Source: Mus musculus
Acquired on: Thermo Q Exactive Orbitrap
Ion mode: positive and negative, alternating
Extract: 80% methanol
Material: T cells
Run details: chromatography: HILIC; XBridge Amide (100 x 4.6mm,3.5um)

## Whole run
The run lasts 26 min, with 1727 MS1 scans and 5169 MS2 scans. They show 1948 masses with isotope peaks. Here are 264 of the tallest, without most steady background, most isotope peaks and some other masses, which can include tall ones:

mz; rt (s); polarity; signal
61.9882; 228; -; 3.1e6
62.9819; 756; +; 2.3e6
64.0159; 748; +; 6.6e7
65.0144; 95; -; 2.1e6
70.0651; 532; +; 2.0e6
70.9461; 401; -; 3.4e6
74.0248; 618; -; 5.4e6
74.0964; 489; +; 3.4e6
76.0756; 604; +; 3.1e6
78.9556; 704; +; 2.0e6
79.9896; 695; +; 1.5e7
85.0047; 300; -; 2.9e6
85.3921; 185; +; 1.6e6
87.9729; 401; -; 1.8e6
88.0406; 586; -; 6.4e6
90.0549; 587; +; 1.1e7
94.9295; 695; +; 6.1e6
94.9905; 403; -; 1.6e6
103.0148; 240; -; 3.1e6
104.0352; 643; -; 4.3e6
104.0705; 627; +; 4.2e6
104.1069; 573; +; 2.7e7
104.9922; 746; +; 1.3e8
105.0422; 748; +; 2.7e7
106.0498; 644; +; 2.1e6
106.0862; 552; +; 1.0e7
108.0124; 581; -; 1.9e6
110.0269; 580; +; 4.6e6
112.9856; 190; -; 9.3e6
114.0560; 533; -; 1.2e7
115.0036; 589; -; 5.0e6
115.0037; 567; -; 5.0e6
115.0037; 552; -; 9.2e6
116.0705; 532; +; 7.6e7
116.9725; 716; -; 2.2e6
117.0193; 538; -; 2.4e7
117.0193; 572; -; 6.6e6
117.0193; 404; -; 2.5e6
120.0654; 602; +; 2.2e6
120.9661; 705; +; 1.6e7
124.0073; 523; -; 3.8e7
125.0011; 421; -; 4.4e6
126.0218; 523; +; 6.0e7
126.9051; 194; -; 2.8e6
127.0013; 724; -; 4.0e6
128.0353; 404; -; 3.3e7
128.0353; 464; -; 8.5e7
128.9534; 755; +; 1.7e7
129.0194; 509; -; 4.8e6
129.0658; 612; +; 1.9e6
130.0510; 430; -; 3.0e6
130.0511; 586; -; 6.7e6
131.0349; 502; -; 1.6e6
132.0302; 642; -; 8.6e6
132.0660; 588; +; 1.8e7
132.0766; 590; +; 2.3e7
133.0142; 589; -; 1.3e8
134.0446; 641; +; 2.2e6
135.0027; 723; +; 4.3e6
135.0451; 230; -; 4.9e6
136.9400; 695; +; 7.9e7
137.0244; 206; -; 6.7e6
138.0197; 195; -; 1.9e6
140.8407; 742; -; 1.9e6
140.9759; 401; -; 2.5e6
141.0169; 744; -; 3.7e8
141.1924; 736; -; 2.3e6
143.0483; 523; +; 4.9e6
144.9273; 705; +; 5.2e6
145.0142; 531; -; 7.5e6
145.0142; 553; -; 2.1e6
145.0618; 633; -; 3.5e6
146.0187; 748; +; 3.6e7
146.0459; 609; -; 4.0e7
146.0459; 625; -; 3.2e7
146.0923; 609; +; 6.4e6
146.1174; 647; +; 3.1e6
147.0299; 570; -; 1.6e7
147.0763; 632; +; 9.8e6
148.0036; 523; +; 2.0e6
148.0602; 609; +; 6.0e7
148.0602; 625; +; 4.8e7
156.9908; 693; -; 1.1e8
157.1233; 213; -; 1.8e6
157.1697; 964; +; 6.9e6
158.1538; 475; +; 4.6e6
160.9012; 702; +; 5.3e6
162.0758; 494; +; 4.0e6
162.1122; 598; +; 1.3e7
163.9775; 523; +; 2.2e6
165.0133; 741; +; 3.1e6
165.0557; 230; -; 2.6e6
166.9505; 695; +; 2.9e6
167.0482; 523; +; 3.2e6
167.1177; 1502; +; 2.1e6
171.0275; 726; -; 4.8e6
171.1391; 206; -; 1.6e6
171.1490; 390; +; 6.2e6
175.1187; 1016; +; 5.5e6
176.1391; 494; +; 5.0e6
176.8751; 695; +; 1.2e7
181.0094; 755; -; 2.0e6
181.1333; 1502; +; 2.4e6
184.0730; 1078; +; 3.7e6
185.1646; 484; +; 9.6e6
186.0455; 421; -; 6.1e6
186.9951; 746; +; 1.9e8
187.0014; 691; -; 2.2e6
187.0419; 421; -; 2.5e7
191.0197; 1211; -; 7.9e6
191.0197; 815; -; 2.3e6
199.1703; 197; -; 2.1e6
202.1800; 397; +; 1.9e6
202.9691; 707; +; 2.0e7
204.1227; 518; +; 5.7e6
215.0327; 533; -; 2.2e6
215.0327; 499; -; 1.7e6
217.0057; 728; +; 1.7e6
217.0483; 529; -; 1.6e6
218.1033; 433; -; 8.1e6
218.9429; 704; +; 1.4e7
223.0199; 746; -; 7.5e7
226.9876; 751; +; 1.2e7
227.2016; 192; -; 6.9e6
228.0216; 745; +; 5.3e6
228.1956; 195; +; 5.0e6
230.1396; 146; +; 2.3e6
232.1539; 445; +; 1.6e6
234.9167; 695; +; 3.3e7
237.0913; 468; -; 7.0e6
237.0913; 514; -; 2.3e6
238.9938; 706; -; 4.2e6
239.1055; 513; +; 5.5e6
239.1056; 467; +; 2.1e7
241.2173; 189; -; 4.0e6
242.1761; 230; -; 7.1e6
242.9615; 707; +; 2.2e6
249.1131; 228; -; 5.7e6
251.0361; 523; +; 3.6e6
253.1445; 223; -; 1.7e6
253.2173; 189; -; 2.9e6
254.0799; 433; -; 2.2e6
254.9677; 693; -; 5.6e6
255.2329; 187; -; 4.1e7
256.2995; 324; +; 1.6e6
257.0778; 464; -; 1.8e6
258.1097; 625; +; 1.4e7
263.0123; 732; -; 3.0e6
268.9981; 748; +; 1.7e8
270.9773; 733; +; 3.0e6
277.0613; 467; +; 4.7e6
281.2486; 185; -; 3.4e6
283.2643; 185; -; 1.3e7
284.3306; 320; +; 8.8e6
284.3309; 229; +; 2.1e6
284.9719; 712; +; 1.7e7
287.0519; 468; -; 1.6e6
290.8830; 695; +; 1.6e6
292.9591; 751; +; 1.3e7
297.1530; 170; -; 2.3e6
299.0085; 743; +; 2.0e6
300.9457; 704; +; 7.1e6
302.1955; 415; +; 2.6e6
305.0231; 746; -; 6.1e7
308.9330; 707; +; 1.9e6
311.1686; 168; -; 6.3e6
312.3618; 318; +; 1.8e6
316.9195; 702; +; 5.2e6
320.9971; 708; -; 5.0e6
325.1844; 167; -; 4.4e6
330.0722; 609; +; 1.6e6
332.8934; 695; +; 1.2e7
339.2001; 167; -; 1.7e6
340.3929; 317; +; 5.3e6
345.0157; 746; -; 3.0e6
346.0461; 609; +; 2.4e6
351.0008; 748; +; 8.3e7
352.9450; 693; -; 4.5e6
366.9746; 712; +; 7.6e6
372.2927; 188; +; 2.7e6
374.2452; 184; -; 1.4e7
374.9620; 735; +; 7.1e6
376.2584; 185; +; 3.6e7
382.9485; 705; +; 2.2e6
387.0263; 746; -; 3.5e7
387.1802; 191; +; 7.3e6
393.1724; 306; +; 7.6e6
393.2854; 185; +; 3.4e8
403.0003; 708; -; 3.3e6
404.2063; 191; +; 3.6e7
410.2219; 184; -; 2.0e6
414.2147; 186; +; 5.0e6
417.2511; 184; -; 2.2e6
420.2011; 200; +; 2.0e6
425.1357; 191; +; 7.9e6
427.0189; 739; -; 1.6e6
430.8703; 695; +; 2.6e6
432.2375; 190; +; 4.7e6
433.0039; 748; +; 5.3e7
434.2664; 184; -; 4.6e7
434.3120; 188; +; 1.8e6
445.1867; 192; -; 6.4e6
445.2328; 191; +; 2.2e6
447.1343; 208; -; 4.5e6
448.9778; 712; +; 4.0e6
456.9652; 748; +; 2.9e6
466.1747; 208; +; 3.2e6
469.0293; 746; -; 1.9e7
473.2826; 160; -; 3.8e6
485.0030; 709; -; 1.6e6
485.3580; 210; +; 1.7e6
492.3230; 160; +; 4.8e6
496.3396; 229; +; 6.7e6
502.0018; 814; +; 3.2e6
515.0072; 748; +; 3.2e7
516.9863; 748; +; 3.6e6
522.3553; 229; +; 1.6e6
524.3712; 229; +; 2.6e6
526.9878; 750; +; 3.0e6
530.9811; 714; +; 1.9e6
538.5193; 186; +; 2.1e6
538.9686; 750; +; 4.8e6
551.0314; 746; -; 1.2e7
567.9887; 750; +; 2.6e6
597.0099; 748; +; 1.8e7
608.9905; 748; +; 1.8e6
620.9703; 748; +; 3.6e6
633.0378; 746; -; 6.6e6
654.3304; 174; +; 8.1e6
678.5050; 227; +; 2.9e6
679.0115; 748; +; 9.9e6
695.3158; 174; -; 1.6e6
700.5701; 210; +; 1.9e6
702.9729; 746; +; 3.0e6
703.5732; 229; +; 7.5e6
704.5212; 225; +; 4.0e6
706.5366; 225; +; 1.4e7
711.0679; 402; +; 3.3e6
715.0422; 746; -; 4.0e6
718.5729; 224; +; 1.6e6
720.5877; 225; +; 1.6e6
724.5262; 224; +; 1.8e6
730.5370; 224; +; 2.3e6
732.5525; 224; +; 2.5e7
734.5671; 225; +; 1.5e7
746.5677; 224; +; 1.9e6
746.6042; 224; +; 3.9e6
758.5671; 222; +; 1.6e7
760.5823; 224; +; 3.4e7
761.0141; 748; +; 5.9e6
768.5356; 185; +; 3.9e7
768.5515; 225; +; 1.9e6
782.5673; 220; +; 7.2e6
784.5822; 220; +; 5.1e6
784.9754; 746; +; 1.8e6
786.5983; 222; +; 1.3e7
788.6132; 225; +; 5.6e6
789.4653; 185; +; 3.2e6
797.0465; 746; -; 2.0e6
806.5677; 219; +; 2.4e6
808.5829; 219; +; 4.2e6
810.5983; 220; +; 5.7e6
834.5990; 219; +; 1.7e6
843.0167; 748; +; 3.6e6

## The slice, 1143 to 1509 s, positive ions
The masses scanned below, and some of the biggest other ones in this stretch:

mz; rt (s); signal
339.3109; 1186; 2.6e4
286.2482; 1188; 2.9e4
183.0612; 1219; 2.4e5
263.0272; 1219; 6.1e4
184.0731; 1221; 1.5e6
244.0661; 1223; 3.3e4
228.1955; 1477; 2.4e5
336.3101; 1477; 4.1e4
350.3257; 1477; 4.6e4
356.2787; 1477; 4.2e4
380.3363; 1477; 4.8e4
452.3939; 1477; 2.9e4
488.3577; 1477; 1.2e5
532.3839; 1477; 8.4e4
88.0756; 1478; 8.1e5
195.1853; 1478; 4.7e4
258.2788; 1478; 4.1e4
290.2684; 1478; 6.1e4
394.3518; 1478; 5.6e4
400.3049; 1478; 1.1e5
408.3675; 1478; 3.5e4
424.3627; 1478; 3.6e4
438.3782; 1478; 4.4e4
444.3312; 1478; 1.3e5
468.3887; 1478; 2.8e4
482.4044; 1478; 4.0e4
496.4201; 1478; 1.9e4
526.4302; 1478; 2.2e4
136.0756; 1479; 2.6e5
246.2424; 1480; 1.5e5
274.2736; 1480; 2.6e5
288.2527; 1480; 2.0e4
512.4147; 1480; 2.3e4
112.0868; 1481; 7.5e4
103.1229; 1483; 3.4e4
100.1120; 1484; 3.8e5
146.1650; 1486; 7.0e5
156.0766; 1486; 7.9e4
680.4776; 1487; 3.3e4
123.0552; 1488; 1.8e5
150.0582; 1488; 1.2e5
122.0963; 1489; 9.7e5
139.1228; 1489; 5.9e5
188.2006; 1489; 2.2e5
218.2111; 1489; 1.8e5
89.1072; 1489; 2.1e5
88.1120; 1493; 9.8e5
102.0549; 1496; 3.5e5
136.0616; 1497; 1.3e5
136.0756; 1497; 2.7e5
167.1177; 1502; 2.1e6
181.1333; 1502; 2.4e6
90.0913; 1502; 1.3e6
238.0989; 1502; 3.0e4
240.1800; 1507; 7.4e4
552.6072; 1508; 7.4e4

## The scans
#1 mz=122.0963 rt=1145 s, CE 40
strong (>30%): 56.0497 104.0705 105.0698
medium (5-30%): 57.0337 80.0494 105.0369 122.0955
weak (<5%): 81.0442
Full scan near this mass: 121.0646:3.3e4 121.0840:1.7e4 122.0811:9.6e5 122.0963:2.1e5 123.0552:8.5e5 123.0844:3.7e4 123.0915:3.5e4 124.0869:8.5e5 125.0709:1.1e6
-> Ion formula C8H12N+; adduct and structure open.
Peak assignments:
  56.0497 C3H6N+ (C5H6 lost)
  80.0494 C5H6N+ (C3H6 lost)
  105.0698 C8H9+ (NH3 lost)
  122.0955 C8H12N+ precursor
Chance of each structure for C8H11N [M+H]+:
  Phenethylamine, NCCc1ccccc1 26%
  none of these 74%

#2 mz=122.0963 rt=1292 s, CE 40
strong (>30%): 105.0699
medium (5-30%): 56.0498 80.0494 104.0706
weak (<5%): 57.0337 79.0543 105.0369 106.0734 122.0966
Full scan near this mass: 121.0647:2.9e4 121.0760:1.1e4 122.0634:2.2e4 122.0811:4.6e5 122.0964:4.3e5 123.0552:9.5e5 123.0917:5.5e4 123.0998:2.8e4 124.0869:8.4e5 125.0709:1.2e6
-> Ion formula C8H12N+; adduct and structure open. Likely class: Benzene and substituted derivatives.
Peak assignments:
  56.0498 C3H6N+ (C5H6 lost)
  80.0494 C5H6N+ (C3H6 lost)
  105.0699 C8H9+ (NH3 lost)
  122.0966 C8H12N+ precursor

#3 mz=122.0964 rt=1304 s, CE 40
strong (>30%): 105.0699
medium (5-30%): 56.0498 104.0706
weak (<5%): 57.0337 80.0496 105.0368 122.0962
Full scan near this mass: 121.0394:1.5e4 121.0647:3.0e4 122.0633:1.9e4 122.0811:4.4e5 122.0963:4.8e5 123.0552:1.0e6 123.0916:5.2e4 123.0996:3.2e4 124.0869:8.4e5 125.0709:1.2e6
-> Ion formula C8H12N+; adduct and structure open. Likely class: Benzene and substituted derivatives.
Peak assignments:
  56.0498 C3H6N+ (C5H6 lost)
  80.0496 C5H6N+ (C3H6 lost)
  105.0699 C8H9+ (NH3 lost)
  122.0962 C8H12N+ precursor

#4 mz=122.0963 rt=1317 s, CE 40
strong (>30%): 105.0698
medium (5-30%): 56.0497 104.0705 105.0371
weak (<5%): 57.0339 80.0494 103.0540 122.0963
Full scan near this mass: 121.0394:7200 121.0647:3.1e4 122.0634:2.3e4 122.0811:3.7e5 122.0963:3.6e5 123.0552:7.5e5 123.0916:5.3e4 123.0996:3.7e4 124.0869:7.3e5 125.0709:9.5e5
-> Ion formula C8H12N+; adduct and structure open. Likely class: Benzene and substituted derivatives.
Peak assignments:
  56.0497 C3H6N+ (C5H6 lost)
  80.0494 C5H6N+ (C3H6 lost)
  105.0698 C8H9+ (NH3 lost)
  122.0963 C8H12N+ precursor

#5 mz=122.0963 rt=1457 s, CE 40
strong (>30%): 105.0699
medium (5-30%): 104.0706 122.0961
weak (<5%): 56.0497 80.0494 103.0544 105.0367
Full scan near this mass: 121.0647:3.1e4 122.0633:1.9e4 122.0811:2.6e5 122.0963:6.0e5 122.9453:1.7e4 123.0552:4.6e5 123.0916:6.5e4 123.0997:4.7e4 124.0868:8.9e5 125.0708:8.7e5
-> Ion formula C8H12N+; adduct and structure open. Likely class: Benzene and substituted derivatives.
Peak assignments:
  105.0699 C8H9+ (NH3 lost)
  122.0961 C8H12N+ precursor

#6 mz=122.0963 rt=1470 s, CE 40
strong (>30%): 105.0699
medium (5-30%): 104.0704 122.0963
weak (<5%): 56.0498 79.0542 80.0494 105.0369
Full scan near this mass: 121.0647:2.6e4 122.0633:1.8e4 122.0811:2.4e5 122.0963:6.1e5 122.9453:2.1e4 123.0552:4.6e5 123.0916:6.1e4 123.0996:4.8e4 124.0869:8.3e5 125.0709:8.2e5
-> Ion formula C8H12N+; adduct and structure open. Likely class: Benzene and substituted derivatives.
Peak assignments:
  105.0699 C8H9+ (NH3 lost)
  122.0963 C8H12N+ precursor

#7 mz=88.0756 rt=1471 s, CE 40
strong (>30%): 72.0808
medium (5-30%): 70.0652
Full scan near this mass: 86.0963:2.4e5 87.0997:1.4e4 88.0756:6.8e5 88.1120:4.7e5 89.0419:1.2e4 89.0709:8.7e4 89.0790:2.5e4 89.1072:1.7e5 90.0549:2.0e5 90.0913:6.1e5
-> Ion formula C4H10NO+; adduct and structure open. Possibly formed in the source.

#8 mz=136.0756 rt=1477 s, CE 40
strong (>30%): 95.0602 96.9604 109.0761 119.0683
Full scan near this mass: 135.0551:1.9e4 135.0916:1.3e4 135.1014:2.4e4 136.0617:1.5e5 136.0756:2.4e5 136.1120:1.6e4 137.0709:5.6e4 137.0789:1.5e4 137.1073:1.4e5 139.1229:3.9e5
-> Tentative composition C8H10NO+. Much of the strong signal is not assigned to this ion.

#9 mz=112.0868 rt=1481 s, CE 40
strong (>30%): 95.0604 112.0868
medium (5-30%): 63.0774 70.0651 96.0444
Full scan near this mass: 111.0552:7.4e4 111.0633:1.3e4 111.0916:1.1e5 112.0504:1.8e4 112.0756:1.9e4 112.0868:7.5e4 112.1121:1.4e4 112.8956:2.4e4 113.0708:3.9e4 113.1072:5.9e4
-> Ion formula C5H10N3+; adduct and structure open.
Peak assignments:
  70.0651 C4H8N+ (CH2N2 lost)
  95.0604 C5H7N2+ (NH3 lost)
  112.0868 C5H10N3+ precursor
Chance of each structure for C5H9N3 [M+H]+:
  2,5-dihydropyrrole-1-carboximidamide, N=C(N)N1CC=CC1 14%
  6-methyl-4,5-dihydropyrimidin-2-amine, CC1=NC(N)=NCC1 12%
  Histamine, NCCc1c[nH]cn1 9%
  5-imino-3,4-dihydro-2H-pyridin-6-amine, N=C1CCCN=C1N 4%
  none of these 61%

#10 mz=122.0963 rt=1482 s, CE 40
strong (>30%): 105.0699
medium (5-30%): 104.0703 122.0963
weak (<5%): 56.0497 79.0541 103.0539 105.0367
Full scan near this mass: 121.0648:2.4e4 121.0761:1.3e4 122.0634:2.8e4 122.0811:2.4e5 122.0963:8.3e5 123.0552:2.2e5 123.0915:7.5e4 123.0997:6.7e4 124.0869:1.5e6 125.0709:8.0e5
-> Ion formula C8H12N+; adduct and structure open. Likely class: Benzene and substituted derivatives.
Peak assignments:
  105.0699 C8H9+ (NH3 lost)
  122.0963 C8H12N+ precursor

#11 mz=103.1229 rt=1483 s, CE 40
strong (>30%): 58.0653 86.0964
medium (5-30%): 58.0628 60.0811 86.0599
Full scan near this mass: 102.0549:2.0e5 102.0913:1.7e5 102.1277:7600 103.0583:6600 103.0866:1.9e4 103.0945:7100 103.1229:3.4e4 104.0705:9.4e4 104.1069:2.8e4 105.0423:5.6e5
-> C5H15N2+; most likely C5H14N2 as [M+H]+. No structure assigned. Likely class: Organonitrogen compounds.
Peak assignments:
  58.0653 C3H8N+ (C2H7N lost)
  60.0811 C3H10N+ (C2H5N lost)
  86.0964 C5H12N+ (NH3 lost)
Chance of each structure for C5H14N2 [M+H]+:
  Cadaverine, NCCCCCN 36%
  Dimethylaminopropylamine, CN(C)CCCN 7%
  N-Isopropylethylenediamine, CC(C)NCCN 6%
  none of these 51%

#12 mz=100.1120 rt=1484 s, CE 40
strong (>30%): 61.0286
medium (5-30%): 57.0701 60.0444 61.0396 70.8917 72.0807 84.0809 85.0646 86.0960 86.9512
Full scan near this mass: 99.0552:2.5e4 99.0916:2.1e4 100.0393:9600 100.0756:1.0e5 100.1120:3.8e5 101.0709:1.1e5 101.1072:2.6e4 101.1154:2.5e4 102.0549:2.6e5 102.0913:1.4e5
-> Tentative composition C6H14N+. Much of the strong signal is not assigned to this ion.

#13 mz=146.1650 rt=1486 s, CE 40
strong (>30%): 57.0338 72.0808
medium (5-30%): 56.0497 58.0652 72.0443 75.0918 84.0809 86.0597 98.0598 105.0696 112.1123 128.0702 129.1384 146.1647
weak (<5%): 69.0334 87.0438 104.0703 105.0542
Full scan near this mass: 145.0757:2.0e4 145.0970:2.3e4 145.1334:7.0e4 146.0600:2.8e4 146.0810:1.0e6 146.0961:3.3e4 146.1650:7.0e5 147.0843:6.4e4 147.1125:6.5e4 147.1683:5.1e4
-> C7H20N3+; most likely C7H19N3 as [M+H]+. No structure assigned. Likely class: Organonitrogen compounds.
Peak assignments:
  56.0497 C3H6N+
  58.0652 C3H8N+ (C4H12N2 lost)
  72.0808 C4H10N+ (C3H10N2 lost)
  75.0918 C3H11N2+ (C4H9N lost)
  129.1384 C7H17N2+ (NH3 lost)
  146.1647 C7H20N3+ precursor

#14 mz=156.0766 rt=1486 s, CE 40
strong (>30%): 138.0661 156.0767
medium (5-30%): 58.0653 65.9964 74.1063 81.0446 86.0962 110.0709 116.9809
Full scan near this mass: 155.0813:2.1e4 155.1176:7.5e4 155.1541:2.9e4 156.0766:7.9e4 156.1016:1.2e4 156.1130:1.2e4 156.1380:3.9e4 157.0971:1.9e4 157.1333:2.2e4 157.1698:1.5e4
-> C6H10N3O2+; most likely C6H9N3O2 as [M+H]+. No structure assigned.
Peak assignments:
  58.0653 C3H8N+ (C3H2N2O2 lost)
  81.0446 C4H5N2+ (C2H5NO2 lost)
  110.0709 C5H8N3+ (CH2O2 lost)
  138.0661 C6H8N3O+ (H2O lost)
  156.0767 C6H10N3O2+ precursor

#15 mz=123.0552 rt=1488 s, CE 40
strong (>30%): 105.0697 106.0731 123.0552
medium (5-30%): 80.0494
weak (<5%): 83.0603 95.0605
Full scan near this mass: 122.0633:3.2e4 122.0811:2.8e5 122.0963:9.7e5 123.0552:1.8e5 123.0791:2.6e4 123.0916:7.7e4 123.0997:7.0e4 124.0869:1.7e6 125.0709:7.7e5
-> Tentative composition C6H7N2O+. The spectrum may be mixed.

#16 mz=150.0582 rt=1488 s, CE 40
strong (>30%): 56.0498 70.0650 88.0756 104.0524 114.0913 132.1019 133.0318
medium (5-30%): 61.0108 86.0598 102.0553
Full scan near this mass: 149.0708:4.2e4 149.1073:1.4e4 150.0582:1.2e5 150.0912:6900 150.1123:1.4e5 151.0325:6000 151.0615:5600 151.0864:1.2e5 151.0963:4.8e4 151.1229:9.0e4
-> Ion formula C5H12NO2S+; adduct and structure open. The spectrum may be mixed.
Peak assignments:
  56.0498 C3H6N+ (C2H6O2S lost)
  61.0108 C2H5S+ (C3H7NO2 lost)
  70.0650 C4H8N+ (CH4O2S lost)
  86.0598 C4H8NO+ (CH4OS lost)
  88.0756 C4H10NO+ (CH2OS lost)
  102.0553 C4H8NO2+ (CH4S lost)
  104.0524 C4H10NS+ (CH2O2 lost)
  133.0318 C5H9O2S+ (NH3 lost)

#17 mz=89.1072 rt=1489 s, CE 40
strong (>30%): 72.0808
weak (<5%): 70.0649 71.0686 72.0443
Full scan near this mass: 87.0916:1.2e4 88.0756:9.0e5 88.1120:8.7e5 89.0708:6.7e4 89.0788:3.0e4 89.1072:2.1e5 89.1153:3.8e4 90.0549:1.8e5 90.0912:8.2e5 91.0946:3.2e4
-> Tentatively Putrescine, NCCCCN (C4H12N2, [M+H]+). Likely class: Organonitrogen compounds.
Peak assignments:
  72.0808 C4H10N+ (NH3 lost)
Chance of each structure for C4H12N2 [M+H]+:
  Putrescine, NCCCCN 67%
  none of these 33%

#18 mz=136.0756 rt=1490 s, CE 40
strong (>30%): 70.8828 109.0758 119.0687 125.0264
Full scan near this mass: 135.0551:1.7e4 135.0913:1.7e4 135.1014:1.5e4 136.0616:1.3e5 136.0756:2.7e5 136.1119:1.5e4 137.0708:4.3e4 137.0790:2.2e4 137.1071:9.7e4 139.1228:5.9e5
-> Tentative composition C8H10NO+. Much of the strong signal is not assigned to this ion.

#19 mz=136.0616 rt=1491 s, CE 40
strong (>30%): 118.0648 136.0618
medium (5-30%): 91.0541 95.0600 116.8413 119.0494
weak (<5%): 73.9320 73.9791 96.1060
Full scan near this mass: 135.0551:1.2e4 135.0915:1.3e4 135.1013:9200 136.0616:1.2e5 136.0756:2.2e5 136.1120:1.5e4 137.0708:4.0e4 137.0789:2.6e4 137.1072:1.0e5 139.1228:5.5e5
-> Tentative composition C5H6N5+. The spectrum may be mixed.

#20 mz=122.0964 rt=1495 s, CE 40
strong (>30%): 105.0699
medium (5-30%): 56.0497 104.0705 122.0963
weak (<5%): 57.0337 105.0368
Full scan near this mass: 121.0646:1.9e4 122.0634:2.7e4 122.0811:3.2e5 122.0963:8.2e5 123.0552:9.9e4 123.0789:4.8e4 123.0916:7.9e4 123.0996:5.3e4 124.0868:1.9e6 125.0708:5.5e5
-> Ion formula C8H12N+; adduct and structure open. Likely class: Benzene and substituted derivatives.
Peak assignments:
  56.0497 C3H6N+ (C5H6 lost)
  105.0699 C8H9+ (NH3 lost)
  122.0963 C8H12N+ precursor

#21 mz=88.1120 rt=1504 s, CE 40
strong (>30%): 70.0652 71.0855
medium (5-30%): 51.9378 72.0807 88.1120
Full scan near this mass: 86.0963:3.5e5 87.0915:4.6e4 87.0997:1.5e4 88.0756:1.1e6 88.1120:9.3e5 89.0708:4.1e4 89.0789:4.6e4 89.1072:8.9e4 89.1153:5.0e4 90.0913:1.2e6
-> C5H14N+; most likely C5H13N as [M+H]+. No structure assigned. The spectrum may be mixed.

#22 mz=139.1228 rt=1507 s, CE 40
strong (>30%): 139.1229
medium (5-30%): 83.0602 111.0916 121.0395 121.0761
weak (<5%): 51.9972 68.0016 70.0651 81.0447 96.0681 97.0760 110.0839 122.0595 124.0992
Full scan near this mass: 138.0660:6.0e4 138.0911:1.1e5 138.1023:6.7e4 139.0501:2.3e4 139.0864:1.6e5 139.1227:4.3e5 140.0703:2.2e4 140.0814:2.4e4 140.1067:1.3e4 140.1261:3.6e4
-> C8H15N2+; most likely C8H14N2 as [M+H]+. No structure assigned.
Peak assignments:
  70.0651 C4H8N+ (C4H7N lost)
  81.0447 C4H5N2+ (C4H10 lost)
  83.0602 C4H7N2+ (C4H8 lost)
  97.0760 C5H9N2+ (C3H6 lost)
  111.0916 C6H11N2+ (C2H4 lost)
  139.1229 C8H15N2+ precursor
Chance of each structure for C8H15N2 [M]+:
  C4mim, CCCCn1cc[n+](C)c1 12%
  1,3-diethyl-2-methylimidazol-1-ium, CCn1cc[n+](CC)c1C 9%
  none of these 79%

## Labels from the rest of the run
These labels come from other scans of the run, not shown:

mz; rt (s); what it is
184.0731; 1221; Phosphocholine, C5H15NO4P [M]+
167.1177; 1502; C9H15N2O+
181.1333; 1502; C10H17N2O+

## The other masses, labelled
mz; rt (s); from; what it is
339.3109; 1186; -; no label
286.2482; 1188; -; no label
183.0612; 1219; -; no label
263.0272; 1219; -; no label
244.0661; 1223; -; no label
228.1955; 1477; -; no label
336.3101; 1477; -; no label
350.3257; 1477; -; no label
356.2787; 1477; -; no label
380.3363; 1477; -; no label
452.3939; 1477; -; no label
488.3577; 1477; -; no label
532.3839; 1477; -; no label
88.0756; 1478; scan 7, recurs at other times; probably C4H10NO+ (perhaps background, or a peak's tail)
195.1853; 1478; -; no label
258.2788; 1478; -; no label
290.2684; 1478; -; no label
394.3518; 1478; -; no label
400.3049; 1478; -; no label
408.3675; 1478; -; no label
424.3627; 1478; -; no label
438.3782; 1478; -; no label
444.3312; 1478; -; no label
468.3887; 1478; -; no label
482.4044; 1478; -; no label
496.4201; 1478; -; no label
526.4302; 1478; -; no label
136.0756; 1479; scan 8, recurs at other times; tentatively C8H10NO+ (the spectrum may be mixed) (perhaps background, or a peak's tail)
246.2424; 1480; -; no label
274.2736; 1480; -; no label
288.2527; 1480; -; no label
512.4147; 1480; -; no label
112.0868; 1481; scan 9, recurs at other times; C5H10N3+ (perhaps background, or a peak's tail)
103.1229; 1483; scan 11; probably C5H14N2 [M+H]+
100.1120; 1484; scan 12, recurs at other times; tentatively C6H14N+ (the spectrum may be mixed) (perhaps background, or a peak's tail)
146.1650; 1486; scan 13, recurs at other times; probably C7H19N3 [M+H]+ (perhaps background, or a peak's tail)
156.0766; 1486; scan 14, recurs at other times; probably C6H9N3O2 [M+H]+ (perhaps background, or a peak's tail)
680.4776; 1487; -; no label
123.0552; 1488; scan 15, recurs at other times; tentatively C6H7N2O+ (the spectrum may be mixed) (perhaps background, or a peak's tail)
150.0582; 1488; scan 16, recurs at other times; C5H12NO2S+ (the spectrum may be mixed) (perhaps background, or a peak's tail)
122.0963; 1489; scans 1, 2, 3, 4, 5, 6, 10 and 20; C8H12N+
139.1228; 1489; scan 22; probably C8H14N2 [M+H]+
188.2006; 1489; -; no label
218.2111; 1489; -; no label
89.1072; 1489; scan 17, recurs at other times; tentatively Putrescine, C4H12N2 [M+H]+ (perhaps background, or a peak's tail)
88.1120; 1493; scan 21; probably C5H13N [M+H]+ (the spectrum may be mixed)
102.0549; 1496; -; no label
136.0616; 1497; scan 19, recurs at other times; tentatively C5H6N5+ (the spectrum may be mixed) (perhaps background, or a peak's tail)
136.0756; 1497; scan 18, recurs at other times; tentatively C8H10NO+ (the spectrum may be mixed) (perhaps background, or a peak's tail)
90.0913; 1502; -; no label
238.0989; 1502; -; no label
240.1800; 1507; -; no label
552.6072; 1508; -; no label